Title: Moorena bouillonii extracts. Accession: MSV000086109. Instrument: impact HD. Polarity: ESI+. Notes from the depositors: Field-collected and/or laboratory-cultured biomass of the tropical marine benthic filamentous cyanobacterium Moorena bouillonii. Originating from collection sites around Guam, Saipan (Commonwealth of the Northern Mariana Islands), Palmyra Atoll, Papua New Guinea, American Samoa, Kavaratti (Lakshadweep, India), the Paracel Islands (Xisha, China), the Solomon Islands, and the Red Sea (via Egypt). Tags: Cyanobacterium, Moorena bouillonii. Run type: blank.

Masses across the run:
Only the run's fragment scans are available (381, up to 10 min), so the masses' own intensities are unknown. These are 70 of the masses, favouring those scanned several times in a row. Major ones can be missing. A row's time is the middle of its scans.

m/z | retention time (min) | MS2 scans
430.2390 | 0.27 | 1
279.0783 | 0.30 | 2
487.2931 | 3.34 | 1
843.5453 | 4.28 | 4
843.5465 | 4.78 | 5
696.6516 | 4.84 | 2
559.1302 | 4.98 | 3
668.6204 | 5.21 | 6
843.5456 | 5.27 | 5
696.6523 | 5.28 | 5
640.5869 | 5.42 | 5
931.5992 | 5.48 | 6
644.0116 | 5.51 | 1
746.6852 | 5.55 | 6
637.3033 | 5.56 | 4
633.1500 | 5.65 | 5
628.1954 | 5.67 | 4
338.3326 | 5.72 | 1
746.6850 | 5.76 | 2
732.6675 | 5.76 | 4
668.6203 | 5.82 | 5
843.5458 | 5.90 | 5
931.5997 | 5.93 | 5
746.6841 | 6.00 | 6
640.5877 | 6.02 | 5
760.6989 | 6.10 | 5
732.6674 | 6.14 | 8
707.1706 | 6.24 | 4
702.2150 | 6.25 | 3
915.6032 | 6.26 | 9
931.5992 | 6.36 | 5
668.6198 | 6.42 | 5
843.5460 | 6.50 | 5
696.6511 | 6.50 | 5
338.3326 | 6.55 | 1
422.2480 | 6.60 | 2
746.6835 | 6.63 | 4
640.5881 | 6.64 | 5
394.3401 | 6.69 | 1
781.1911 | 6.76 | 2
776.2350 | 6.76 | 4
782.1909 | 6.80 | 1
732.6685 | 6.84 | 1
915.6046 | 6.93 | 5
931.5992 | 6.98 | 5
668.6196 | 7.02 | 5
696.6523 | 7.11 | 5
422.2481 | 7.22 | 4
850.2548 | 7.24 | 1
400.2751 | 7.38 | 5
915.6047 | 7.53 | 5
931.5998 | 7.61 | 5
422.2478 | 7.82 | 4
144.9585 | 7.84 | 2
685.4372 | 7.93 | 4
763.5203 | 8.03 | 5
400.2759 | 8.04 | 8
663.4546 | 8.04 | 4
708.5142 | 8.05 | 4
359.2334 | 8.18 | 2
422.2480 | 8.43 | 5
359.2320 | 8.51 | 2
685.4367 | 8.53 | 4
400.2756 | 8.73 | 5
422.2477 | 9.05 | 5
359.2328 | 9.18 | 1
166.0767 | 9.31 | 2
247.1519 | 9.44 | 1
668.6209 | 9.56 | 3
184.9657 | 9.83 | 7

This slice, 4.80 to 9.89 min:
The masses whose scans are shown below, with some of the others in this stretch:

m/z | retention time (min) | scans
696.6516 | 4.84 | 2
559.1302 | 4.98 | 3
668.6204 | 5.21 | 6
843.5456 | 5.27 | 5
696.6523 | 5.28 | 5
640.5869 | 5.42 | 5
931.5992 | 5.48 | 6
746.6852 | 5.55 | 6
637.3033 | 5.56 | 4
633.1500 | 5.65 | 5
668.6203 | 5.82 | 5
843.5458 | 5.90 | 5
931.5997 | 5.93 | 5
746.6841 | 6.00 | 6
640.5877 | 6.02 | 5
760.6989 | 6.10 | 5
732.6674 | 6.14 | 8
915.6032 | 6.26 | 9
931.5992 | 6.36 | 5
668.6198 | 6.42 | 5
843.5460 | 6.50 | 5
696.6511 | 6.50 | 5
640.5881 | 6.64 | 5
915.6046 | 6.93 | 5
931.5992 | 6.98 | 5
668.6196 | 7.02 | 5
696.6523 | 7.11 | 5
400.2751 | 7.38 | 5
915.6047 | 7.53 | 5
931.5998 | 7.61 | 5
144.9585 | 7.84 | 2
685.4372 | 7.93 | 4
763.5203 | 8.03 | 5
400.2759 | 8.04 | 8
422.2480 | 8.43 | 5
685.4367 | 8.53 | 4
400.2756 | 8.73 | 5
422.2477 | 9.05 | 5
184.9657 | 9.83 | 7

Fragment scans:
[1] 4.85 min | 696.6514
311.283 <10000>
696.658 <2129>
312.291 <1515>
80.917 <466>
Best ion formula, uncertain: C43H86NO5+. This scan alone may not settle the call.

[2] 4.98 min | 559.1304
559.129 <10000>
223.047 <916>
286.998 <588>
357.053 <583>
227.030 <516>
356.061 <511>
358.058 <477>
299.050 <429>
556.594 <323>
Best ion formula, uncertain: C26H25ClN6NaO3S+. This scan alone may not settle the call.
Candidates for C26H25ClN6O3S [M+Na]+, with the chance of each: N#CCCN(C1CCCC1)S(=O)(=O)c1ccc(Nc2ncc3c(n2)-c2ccc(Cl)cc2NC(=O)C3)cc1: 8%; [C-]#[N+]CCN(C1CCCC1)S(=O)(=O)c1ccc(Nc2ncc3c(n2)-c2ccc(Cl)cc2NC(=O)C3)cc1: 3%; something else: 89%

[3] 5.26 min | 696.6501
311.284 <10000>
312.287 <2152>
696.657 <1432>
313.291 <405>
Best ion formula, uncertain: C43H86NO5+. This scan alone may not settle the call.

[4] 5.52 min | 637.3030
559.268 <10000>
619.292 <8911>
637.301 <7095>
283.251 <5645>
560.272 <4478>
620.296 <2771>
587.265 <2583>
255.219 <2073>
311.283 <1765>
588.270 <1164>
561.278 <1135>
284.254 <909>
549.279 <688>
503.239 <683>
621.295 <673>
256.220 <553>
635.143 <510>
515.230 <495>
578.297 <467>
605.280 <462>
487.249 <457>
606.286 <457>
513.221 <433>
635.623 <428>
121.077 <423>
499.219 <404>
Ion C37H41N4O6+, likely [M+H]+ of C37H40N4O6; structure open. Class: Tetrapyrroles and derivatives.
Peaks: 559.268 = C32H37N3O6+•; 587.265 = C36H35N4O4+; 619.292 = C37H39N4O5+ loss of H2O; 637.301 = C37H41N4O6+ precursor

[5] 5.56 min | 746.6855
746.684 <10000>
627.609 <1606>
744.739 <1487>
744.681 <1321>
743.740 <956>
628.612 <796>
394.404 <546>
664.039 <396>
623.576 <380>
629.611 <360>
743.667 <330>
Best ion formula, uncertain: C51H88NO2+. This scan alone may not settle the call.

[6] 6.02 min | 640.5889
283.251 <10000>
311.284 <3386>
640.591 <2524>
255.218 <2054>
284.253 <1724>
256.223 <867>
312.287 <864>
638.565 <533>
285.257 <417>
Best ion formula, uncertain: C39H78NO5+.

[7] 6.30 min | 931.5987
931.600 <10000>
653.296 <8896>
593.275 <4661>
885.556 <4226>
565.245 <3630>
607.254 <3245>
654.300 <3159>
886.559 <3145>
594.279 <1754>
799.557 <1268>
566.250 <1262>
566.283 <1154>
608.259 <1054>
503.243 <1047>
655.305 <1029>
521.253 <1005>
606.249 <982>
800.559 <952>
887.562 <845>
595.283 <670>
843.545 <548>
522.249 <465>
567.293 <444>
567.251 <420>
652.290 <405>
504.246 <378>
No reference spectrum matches. No formula scored well. Losses from the precursor: C2H6O to 885.556, C5H8O4 to 799.557.

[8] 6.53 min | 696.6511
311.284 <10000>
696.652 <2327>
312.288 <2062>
Best ion formula, uncertain: C43H86NO5+. This scan alone may not settle the call.

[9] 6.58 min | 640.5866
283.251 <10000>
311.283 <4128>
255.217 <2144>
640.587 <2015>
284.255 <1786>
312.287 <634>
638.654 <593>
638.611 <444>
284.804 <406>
Best ion formula, uncertain: C39H78NO5+.

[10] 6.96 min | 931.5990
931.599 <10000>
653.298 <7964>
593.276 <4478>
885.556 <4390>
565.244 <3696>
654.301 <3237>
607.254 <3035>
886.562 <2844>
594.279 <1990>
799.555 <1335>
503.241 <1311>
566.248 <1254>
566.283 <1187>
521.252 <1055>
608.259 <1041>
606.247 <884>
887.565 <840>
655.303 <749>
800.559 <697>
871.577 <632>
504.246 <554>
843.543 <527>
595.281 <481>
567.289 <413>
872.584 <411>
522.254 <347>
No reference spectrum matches. No formula scored well. Losses from the precursor: C2H6O to 885.556, C5H8O4 to 799.555.

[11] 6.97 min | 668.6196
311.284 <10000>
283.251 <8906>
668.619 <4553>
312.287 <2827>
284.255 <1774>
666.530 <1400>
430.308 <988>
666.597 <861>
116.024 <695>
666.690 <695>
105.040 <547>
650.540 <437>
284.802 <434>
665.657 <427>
Best ion formula, uncertain: C41H82NO5+. This spectrum alone may not be enough to confirm it.

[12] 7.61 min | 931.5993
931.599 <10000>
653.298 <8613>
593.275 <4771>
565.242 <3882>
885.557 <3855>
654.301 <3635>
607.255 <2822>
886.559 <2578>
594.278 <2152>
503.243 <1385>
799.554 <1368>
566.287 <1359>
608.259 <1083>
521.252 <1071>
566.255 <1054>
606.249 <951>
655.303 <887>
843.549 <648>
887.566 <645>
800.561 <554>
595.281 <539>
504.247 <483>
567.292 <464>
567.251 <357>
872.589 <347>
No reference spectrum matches. No formula scored well. Losses from the precursor: C2H6O to 885.557, C5H8O4 to 799.554.

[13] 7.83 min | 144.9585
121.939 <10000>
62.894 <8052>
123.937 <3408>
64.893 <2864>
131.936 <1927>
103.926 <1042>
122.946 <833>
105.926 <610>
Likely inorganic or metal-containing ion.

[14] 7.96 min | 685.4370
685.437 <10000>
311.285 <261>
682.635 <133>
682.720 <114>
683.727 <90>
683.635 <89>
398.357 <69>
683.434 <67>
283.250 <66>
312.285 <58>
Best ion formula, uncertain: C42H63NaO4P+. Another ion of the same compound would help confirm this.

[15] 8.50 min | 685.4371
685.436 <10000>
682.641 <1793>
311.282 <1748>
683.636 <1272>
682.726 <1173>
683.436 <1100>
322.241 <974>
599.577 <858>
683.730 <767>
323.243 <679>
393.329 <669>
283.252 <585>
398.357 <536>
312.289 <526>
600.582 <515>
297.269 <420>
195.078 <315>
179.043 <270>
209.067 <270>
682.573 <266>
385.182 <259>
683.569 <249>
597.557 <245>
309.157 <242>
Ion formula C42H63NaO4P+; adduct and structure open. Another ion of the same compound would help confirm this.

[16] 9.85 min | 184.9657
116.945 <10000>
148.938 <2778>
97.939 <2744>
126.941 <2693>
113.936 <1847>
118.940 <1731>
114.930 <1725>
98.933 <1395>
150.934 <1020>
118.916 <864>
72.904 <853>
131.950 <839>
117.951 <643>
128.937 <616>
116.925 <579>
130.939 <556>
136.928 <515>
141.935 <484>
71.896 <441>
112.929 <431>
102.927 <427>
Likely inorganic or metal-containing ion.

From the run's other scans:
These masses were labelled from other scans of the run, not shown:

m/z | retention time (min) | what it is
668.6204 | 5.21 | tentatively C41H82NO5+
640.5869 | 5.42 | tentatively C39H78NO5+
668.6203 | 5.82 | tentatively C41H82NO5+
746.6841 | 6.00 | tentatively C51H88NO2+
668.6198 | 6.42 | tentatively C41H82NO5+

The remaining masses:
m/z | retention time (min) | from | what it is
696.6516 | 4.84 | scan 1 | tentatively C43H86NO5+
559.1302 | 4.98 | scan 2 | tentatively C26H25ClN6NaO3S+
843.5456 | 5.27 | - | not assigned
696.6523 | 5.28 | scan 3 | tentatively C43H86NO5+
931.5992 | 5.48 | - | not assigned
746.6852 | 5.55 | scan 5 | tentatively C51H88NO2+
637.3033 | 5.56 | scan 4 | probably C37H40N4O6 [M+H]+
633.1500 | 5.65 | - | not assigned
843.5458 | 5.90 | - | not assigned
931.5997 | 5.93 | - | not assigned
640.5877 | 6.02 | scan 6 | tentatively C39H78NO5+
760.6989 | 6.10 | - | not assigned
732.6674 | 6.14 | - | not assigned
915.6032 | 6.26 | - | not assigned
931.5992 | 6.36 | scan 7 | not assigned
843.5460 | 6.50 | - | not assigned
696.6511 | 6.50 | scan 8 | tentatively C43H86NO5+
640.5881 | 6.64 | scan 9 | tentatively C39H78NO5+
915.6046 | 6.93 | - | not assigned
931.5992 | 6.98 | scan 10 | not assigned
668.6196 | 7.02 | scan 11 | tentatively C41H82NO5+
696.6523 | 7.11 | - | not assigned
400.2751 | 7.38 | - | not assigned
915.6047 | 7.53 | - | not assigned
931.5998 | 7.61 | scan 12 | not assigned
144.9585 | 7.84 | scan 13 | probably an inorganic or metal-containing ion
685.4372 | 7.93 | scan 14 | tentatively C42H63NaO4P+
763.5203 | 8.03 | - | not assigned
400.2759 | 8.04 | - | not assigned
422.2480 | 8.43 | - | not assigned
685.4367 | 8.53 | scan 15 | probably C42H63NaO4P+
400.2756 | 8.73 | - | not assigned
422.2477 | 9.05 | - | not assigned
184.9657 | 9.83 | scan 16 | probably an inorganic or metal-containing ion